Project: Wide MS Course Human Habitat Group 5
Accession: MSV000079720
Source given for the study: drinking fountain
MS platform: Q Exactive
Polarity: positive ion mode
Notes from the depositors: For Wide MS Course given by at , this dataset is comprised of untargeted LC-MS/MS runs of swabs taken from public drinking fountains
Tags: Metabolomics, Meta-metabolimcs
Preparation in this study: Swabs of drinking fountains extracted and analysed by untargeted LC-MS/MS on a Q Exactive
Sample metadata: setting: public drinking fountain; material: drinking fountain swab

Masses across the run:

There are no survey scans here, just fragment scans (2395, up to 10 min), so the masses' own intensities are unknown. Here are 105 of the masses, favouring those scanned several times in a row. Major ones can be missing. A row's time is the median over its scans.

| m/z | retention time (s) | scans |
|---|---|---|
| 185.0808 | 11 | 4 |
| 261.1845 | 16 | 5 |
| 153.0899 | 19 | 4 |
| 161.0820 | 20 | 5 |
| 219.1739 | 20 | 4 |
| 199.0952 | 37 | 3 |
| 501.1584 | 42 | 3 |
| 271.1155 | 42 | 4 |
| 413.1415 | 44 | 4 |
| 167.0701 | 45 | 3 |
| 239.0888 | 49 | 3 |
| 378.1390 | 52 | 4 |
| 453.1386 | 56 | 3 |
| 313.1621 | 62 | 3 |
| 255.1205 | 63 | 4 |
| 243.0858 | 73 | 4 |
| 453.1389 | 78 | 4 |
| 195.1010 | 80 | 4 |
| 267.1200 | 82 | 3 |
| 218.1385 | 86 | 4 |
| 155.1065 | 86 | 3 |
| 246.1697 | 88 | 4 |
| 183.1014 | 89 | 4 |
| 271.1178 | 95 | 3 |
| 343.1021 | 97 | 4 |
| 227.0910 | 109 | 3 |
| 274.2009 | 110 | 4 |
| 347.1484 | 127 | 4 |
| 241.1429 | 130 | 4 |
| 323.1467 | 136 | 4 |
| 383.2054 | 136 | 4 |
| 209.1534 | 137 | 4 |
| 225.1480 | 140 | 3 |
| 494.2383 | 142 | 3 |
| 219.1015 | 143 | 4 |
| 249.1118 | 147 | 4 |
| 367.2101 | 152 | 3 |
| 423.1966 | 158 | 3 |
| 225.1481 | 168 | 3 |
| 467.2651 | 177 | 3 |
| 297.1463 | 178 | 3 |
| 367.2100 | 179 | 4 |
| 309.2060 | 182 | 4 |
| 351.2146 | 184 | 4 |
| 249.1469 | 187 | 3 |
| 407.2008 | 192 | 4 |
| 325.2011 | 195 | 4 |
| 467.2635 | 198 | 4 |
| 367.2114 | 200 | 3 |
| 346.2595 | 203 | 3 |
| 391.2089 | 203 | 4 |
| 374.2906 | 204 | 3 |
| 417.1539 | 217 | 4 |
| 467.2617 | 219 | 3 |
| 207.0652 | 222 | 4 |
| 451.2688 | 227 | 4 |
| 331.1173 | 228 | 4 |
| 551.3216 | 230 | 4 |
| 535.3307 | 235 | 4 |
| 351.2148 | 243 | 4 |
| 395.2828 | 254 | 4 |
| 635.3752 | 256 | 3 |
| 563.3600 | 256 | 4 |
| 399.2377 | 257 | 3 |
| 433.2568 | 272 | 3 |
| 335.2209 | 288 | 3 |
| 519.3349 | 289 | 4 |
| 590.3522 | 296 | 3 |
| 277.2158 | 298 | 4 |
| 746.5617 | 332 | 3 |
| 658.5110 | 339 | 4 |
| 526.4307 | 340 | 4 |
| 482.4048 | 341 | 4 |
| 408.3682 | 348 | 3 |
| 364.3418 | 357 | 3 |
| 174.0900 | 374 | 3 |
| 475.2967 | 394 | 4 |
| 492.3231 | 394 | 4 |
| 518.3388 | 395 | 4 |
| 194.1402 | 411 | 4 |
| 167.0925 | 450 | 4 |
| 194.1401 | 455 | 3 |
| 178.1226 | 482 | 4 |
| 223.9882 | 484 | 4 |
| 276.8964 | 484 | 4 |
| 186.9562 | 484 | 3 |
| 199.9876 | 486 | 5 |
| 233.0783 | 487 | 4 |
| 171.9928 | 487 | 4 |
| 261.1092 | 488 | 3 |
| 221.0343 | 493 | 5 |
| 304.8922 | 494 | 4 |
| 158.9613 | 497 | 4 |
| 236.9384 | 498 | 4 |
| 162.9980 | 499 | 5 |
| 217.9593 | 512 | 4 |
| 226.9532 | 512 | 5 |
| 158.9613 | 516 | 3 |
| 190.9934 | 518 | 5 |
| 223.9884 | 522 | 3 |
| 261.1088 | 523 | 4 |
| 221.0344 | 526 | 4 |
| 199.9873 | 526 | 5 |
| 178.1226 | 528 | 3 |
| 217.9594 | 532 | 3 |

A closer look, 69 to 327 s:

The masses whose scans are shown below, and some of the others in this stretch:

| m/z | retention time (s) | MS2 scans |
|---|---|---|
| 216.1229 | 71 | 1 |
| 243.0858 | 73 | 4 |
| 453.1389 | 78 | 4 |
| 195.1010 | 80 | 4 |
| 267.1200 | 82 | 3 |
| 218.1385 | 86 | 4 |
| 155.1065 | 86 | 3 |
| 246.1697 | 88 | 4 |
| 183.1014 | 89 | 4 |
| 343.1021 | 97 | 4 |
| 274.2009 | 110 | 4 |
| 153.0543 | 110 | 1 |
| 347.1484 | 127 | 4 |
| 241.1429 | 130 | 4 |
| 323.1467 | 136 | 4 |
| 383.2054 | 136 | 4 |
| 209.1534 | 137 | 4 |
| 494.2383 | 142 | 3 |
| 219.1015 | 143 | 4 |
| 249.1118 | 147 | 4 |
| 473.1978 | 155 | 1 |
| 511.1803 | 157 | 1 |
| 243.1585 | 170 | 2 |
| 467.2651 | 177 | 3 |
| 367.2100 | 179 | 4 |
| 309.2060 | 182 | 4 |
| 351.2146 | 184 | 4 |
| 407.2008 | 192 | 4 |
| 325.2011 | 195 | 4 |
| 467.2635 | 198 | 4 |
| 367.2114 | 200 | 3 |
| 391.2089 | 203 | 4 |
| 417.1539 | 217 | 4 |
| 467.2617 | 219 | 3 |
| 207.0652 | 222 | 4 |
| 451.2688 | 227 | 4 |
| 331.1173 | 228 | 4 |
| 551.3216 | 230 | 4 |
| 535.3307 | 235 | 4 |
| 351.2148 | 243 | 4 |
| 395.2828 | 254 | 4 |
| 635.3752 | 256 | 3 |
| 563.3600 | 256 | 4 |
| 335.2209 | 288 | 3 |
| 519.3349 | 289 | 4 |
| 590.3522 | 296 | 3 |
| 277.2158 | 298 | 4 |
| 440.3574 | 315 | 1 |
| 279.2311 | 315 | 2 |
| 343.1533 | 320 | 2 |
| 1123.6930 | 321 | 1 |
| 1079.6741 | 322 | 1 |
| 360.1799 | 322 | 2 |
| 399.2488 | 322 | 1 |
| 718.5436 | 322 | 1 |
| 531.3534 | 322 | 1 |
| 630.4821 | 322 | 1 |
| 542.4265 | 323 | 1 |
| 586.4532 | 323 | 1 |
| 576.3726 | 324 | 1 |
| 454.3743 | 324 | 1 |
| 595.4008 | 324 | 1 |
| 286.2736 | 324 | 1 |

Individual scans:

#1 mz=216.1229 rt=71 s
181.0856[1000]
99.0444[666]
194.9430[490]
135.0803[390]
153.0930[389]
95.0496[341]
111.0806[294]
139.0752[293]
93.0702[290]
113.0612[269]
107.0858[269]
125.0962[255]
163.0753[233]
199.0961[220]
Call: C10H18NO4+; most likely C10H14O4 as [M+NH4]+. No structure assigned.
Assigned peaks:
  93.0702 = C7H9+
  95.0496 = C6H7O+
  99.0444 = C5H7O2+
  107.0858 = C8H11+
  111.0806 = C7H11O+
  139.0752 = C8H11O2+ (loss of C2H7NO2)
  163.0753 = C10H11O2+ (loss of 2 H2O + NH3)
  181.0856 = C10H13O3+ (loss of H2O + NH3)
  199.0961 = C10H15O4+ (loss of NH3)
Candidates for C10H14O4 [M+NH4]+, with the chance of each:
  0.11 1-(2-methyl-5-oxooxolan-2-yl)pentane-1,4-dione, CC(=O)CCC(=O)C1(C)CCC(=O)O1
  0.05 CC1C2OC3(C)CC(=O)C1CC3(O)O2
  0.84 something else

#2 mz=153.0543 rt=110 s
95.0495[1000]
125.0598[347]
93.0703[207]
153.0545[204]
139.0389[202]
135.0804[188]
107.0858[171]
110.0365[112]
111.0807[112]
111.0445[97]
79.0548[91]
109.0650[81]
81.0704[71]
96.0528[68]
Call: Composition C8H9O3+; not identified further. Possibly formed in the source.
Assigned peaks:
  79.0548 = C6H7+ (loss of C2H2O3)
  81.0704 = C6H9+ (loss of C2O3)
  95.0495 = C6H7O+ (loss of C2H2O2)
  109.0650 = C7H9O+ (loss of CO2)
  110.0365 = C6H6O2+•
  111.0445 = C6H7O2+ (loss of C2H2O)
  125.0598 = C7H9O2+ (loss of CO)
  139.0389 = C7H7O3+ (loss of CH2)
  153.0545 = C8H9O3+ precursor

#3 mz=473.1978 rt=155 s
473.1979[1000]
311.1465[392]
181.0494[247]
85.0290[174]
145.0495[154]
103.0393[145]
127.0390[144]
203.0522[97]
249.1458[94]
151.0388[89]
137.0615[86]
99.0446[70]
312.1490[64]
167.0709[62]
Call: C20H34NaO11+; most likely C20H34O11 as [M+Na]+. No structure assigned.
Assigned peaks:
  85.0290 = C4H5O2+
  99.0446 = C5H7O2+
  103.0393 = C4H7O3+
  127.0390 = C6H7O3+
  145.0495 = C6H9O4+
  151.0388 = C8H7O3+
  167.0709 = C9H11O3+
  181.0494 = C9H9O4+
  203.0522 = C6H12NaO6+
  249.1458 = C13H22NaO3+
  311.1465 = C14H24NaO6+
  473.1979 = C20H34NaO11+ precursor

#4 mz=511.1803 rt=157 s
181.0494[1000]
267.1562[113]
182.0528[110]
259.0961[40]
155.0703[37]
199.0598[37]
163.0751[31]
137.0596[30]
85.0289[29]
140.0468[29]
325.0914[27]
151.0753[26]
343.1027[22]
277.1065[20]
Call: Composition C24H31O12+; not identified further. Class: Tannins.
Assigned peaks:
  181.0494 = C9H9O4+

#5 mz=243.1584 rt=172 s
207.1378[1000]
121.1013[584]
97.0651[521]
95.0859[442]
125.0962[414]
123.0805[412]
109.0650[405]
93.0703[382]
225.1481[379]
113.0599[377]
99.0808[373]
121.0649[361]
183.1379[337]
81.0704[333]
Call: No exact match. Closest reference: 5-Dodecanolide, CCCCCCCC1CCCC(=O)O1 ([M+H]+ 199.1693), shifted by +43.9898 (+CO2). Likely C13H22O4, observed as [M+H]+. The scaffold is a hypothesis.
Assigned peaks:
  81.0704 = C6H9+
  93.0703 = C7H9+
  95.0859 = C7H11+
  97.0651 = C6H9O+
  99.0808 = C6H11O+
  109.0650 = C7H9O+
  113.0599 = C6H9O2+
  121.0649 = C8H9O+
  207.1378 = C13H19O2+ (loss of 2 H2O)
  225.1481 = C13H21O3+ (loss of H2O)

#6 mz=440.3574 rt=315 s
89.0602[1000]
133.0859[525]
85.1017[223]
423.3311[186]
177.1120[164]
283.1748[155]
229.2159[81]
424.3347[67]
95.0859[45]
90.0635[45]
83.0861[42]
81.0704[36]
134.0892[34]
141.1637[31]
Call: Tentatively CCCCCCCCCCOCCOCCOCCOCCOCCOCCO or a related isomer (C22H46O7, [M+NH4]+).
Assigned peaks:
  83.0861 = C6H11+
  85.1017 = C6H13+
  89.0602 = C4H9O2+
  95.0859 = C7H11+
  177.1120 = C8H17O4+
  229.2159 = C14H29O2+
  283.1748 = C12H27O7+
  423.3311 = C22H47O7+ (loss of NH3)
Candidates for C22H46O7 [M+NH4]+, with the chance of each:
  0.45 CCCCCCCCCCOCCOCCOCCOCCOCCOCCO
  0.06 CC(C)CCCCCCCOCCOCCOCCOCCOCCOCCO
  0.49 something else

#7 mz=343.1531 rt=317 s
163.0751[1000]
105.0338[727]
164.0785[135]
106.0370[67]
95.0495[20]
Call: [M+H]+ of C20H22O5; probably Di(propylene glycol) dibenzoate, CC(COCC(C)OC(=O)c1ccccc1)OC(=O)c1ccccc1 or a near isomer.
Assigned peaks:
  105.0338 = C7H5O+
  163.0751 = C10H11O2+
Candidates for C20H22O5 [M+H]+, with the chance of each:
  0.31 Di(propylene glycol) dibenzoate, CC(COCC(C)OC(=O)c1ccccc1)OC(=O)c1ccccc1
  0.11 2-(2-benzoyloxypropoxy)propyl benzoate, CC(COC(=O)c1ccccc1)OCC(C)OC(=O)c1ccccc1
  0.10 3-(3-benzoyloxypropoxy)propyl benzoate, O=C(OCCCOCCCOC(=O)c1ccccc1)c1ccccc1
  0.09 2-(1-benzoyloxypropan-2-yloxy)propyl benzoate, CC(COC(=O)c1ccccc1)OC(C)COC(=O)c1ccccc1
  0.39 something else

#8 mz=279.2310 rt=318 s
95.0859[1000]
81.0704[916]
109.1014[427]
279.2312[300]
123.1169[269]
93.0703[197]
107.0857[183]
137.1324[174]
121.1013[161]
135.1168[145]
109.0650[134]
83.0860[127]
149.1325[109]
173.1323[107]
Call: Probably FA 18:3, C18H30O2, as [M+H]+.
Assigned peaks:
  81.0704 = C6H9+
  83.0860 = C6H11+
  93.0703 = C7H9+
  95.0859 = C7H11+
  107.0857 = C8H11+
  109.0650 = C7H9O+
  109.1014 = C8H13+
  123.1169 = C9H15+
  135.1168 = C10H15+
  137.1324 = C10H17+
  149.1325 = C11H17+
  279.2312 = C18H31O2+ precursor

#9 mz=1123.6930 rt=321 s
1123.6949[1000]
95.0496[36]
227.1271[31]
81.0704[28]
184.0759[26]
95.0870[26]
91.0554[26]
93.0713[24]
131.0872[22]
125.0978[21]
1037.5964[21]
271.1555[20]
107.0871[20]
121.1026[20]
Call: Low-mass fragments fit 95.0496 C6H7O+, 81.0704 C6H9+.

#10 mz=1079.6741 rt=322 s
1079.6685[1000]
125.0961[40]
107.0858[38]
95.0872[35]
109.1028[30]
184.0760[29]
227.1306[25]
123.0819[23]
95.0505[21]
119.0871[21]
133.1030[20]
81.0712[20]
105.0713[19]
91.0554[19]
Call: Low-mass fragments fit 107.0858 C8H11+.

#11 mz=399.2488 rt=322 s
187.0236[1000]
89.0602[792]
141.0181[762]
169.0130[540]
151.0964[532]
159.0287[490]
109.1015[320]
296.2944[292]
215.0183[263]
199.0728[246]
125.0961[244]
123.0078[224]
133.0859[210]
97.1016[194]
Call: Composition C18H40O7P+; not identified further. This scan alone may not settle the call.
Assigned peaks:
  89.0602 = C4H9O2+
  97.1016 = C7H13+
  109.1015 = C8H13+
  141.0181 = C6H5O4+
  151.0964 = C6H15O4+
  199.0728 = C6H16O5P+

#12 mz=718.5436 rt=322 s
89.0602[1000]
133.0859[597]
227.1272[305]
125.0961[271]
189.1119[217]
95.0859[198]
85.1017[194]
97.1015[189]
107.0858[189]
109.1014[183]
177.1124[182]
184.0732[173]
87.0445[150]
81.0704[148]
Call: Candidate ion formulas, none certain: C39H76NO10+ 0.24. Low-mass fragments fit 109.1014 C8H13+, 107.0858 C8H11+, 97.1015 C7H13+, 95.0859 C7H11+, 89.0602 C4H9O2+, 87.0445 C4H7O2+, 85.1017 C6H13+, 81.0704 C6H9+. Commonly read as 89.0602 (polyethylene glycol unit), though other structures fit.

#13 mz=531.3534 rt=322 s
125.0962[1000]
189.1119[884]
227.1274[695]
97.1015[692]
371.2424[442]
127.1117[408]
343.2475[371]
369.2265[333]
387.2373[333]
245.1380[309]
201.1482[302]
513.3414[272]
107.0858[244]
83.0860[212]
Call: Best ion formula, uncertain: C28H51O9+.
Assigned peaks:
  83.0860 = C6H11+
  97.1015 = C7H13+
  107.0858 = C8H11+
  127.1117 = C8H15O+
  189.1119 = C9H17O4+
  201.1482 = C11H21O3+
  227.1274 = C12H19O4+
  245.1380 = C12H21O5+
  343.2475 = C19H35O5+
  369.2265 = C20H33O6+
  371.2424 = C20H35O6+
  387.2373 = C20H35O7+
  513.3414 = C28H49O8+ (loss of H2O)

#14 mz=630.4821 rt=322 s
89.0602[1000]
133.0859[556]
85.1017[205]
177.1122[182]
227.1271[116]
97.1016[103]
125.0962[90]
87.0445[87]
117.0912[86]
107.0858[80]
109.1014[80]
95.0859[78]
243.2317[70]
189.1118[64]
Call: Low-mass fragments fit 117.0912 C6H13O2+, 109.1014 C8H13+, 107.0858 C8H11+, 97.1016 C7H13+, 95.0859 C7H11+, 89.0602 C4H9O2+, 87.0445 C4H7O2+, 85.1017 C6H13+. Commonly read as 89.0602 (polyethylene glycol unit), though other structures fit.

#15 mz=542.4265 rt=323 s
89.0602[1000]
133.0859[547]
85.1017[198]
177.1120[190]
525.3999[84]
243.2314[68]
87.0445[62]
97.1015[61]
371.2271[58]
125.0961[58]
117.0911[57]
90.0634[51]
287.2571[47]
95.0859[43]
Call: Tentatively CCCCCCCCCCCOCCOCCOCCOCCOCCOCCOCCOCCO or a related isomer (C27H56O9, [M+NH4]+).
Assigned peaks:
  85.1017 = C6H13+
  87.0445 = C4H7O2+
  89.0602 = C4H9O2+
  95.0859 = C7H11+
  97.1015 = C7H13+
  117.0911 = C6H13O2+
  177.1120 = C8H17O4+
  243.2314 = C15H31O2+
  371.2271 = C16H35O9+
  525.3999 = C27H57O9+ (loss of NH3)

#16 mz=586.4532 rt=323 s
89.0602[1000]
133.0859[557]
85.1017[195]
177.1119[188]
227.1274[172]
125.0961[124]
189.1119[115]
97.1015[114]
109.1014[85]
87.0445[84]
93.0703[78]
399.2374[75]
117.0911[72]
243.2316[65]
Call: Tentatively CCCCCCCCCCCOCCOCCOCCOCCOCCOCCOCCOCCOCCO or a related isomer (C29H60O10, [M+NH4]+).
Assigned peaks:
  85.1017 = C6H13+
  87.0445 = C4H7O2+
  89.0602 = C4H9O2+
  93.0703 = C7H9+
  97.1015 = C7H13+
  109.1014 = C8H13+
  117.0911 = C6H13O2+
  177.1119 = C8H17O4+
  189.1119 = C9H17O4+
  227.1274 = C12H19O4+
  243.2316 = C15H31O2+

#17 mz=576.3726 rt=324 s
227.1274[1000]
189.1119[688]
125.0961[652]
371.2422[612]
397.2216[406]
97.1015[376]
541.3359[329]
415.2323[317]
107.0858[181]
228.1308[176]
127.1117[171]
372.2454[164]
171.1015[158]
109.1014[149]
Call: Best ion formula, uncertain: C29H54NO10+.
Assigned peaks:
  97.1015 = C7H13+
  107.0858 = C8H11+
  109.1014 = C8H13+
  127.1117 = C8H15O+
  171.1015 = C9H15O3+
  189.1119 = C9H17O4+
  227.1274 = C12H19O4+
  371.2422 = C20H35O6+
  415.2323 = C21H35O8+
  541.3359 = C29H49O9+ (loss of H2O + NH3)

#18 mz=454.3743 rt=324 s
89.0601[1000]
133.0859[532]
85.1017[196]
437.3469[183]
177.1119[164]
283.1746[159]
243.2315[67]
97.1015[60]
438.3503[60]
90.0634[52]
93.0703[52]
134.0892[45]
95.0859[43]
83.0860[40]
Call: Tentatively CCCCCCCCCCCOCCOCCOCCOCCOCCOCCO or a related isomer (C23H48O7, [M+NH4]+).
Assigned peaks:
  85.1017 = C6H13+
  89.0601 = C4H9O2+
  93.0703 = C7H9+
  95.0859 = C7H11+
  97.1015 = C7H13+
  177.1119 = C8H17O4+
  243.2315 = C15H31O2+
  283.1746 = C12H27O7+
  437.3469 = C23H49O7+ (loss of NH3)

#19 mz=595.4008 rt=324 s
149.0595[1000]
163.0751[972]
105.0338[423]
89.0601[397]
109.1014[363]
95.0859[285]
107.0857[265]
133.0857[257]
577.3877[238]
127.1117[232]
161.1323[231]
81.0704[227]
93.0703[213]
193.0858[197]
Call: Low-mass fragments fit 161.1323 C12H17+, 127.1117 C8H15O+, 109.1014 C8H13+, 107.0857 C8H11+, 95.0859 C7H11+, 93.0703 C7H9+, 89.0601 C4H9O2+, 81.0704 C6H9+. Commonly read as 89.0601 (polyethylene glycol unit), though other structures fit.

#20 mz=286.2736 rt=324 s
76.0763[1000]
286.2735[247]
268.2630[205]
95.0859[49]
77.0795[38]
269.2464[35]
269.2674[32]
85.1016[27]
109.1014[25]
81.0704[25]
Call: Tentatively N-(2-hydroxypropyl)tetradecanamide, CCCCCCCCCCCCCC(=O)NCC(C)O or a related isomer (C17H35NO2, [M+H]+).
Assigned peaks:
  76.0763 = C3H10NO+
  95.0859 = C7H11+
  268.2630 = C17H34NO+ (loss of H2O)
  286.2735 = C17H36NO2+ precursor

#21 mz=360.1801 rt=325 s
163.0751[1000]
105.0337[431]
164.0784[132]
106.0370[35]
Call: Comes out with scan 7, and together they fit one molecule, C20H22O5, as [M+H]+ there and [M+NH4]+ here. Tentatively Di(propylene glycol) dibenzoate, CC(COCC(C)OC(=O)c1ccccc1)OC(=O)c1ccccc1 (C20H22O5, [M+NH4]+).
Assigned peaks:
  105.0337 = C7H5O+
  163.0751 = C10H11O2+
Candidates for C20H22O5 [M+NH4]+, with the chance of each:
  0.53 Di(propylene glycol) dibenzoate, CC(COCC(C)OC(=O)c1ccccc1)OC(=O)c1ccccc1
  0.14 2-(2-benzoyloxypropoxy)propyl benzoate, CC(COC(=O)c1ccccc1)OCC(C)OC(=O)c1ccccc1
  0.06 2-(1-benzoyloxypropan-2-yloxy)propyl benzoate, CC(COC(=O)c1ccccc1)OC(C)COC(=O)c1ccccc1
  0.04 3-(3-benzoyloxypropoxy)propyl benzoate, O=C(OCCCOCCCOC(=O)c1ccccc1)c1ccccc1
  0.23 something else

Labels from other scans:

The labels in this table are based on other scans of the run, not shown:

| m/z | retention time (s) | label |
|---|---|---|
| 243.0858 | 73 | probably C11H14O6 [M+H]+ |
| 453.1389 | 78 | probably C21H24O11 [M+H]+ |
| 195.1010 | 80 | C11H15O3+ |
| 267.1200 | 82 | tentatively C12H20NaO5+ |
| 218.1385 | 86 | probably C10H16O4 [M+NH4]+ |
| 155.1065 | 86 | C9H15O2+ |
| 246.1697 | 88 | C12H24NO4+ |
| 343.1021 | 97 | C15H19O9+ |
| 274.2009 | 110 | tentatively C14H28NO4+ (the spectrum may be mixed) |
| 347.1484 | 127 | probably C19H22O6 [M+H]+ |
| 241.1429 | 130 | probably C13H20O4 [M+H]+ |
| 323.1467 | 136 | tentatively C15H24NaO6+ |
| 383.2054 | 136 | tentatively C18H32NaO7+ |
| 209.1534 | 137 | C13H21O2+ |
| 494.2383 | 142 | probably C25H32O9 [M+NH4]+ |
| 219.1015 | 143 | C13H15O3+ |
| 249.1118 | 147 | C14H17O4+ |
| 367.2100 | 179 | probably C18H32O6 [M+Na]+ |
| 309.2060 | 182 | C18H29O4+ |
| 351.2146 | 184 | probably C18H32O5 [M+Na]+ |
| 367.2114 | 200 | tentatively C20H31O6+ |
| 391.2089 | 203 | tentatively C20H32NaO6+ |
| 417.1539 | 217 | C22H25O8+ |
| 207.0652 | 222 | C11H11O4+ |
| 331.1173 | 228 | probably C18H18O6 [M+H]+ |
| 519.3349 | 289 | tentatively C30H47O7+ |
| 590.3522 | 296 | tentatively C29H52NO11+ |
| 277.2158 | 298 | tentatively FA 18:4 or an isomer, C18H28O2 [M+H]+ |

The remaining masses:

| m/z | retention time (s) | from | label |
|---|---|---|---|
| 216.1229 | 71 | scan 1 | probably C10H14O4 [M+NH4]+ |
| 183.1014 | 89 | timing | probably [M+H-H2O]+ of the molecule that gives 218.1385 (C10H16O4) |
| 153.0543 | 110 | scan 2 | C8H9O3+ |
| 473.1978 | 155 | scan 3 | probably C20H34O11 [M+Na]+ |
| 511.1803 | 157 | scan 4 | C24H31O12+ |
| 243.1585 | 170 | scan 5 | probably C13H22O4 [M+H]+ |
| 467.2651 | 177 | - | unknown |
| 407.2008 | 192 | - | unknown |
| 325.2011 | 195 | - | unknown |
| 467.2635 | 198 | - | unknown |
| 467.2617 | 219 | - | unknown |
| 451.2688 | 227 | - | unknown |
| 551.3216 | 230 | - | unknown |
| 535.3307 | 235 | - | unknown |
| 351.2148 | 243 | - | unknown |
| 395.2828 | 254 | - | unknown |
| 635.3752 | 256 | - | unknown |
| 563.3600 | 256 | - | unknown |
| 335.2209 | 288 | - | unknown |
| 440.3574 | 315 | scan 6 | tentatively CCCCCCCCCCOCCOCCOCCOCCOCCOCCO or an isomer, C22H46O7 [M+NH4]+, usually a lab contaminant |
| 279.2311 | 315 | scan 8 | likely FA 18:3, C18H30O2 [M+H]+ |
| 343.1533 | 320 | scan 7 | likely Di(propylene glycol) dibenzoate or an isomer, C20H22O5 [M+H]+, usually a lab contaminant |
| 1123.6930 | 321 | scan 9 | unknown |
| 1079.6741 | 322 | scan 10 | unknown |
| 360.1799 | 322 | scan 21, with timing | probably [M+NH4]+ of the molecule that gives 343.1533 (likely Di(propylene glycol) dibenzoate or an isomer), usually a lab contaminant |
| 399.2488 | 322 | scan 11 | probably C18H40O7P+ |
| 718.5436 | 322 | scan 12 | unknown |
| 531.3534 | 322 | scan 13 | tentatively C28H51O9+ |
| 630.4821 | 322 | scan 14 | unknown |
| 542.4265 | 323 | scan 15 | tentatively CCCCCCCCCCCOCCOCCOCCOCCOCCOCCOCCOCCO or an isomer, C27H56O9 [M+NH4]+, usually a lab contaminant |
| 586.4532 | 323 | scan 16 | tentatively CCCCCCCCCCCOCCOCCOCCOCCOCCOCCOCCOCCOCCO or an isomer, C29H60O10 [M+NH4]+, usually a lab contaminant |
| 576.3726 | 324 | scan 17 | tentatively C29H54NO10+ |
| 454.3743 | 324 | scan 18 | tentatively CCCCCCCCCCCOCCOCCOCCOCCOCCOCCO or an isomer, C23H48O7 [M+NH4]+, usually a lab contaminant |
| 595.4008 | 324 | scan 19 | unknown |
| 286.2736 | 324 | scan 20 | tentatively N-(2-hydroxypropyl)tetradecanamide or an isomer, C17H35NO2 [M+H]+, usually a lab contaminant |

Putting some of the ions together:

- At 86 s, 2 masses probably come from one molecule, C10H16O4: 218.1385 [M+NH4]+ and 183.1014 [M+H-H2O]+.
- At 320 s, 2 masses probably come from one molecule, likely Di(propylene glycol) dibenzoate or an isomer (C20H22O5), usually a lab contaminant: 343.1533 [M+H]+ and 360.1799 [M+NH4]+.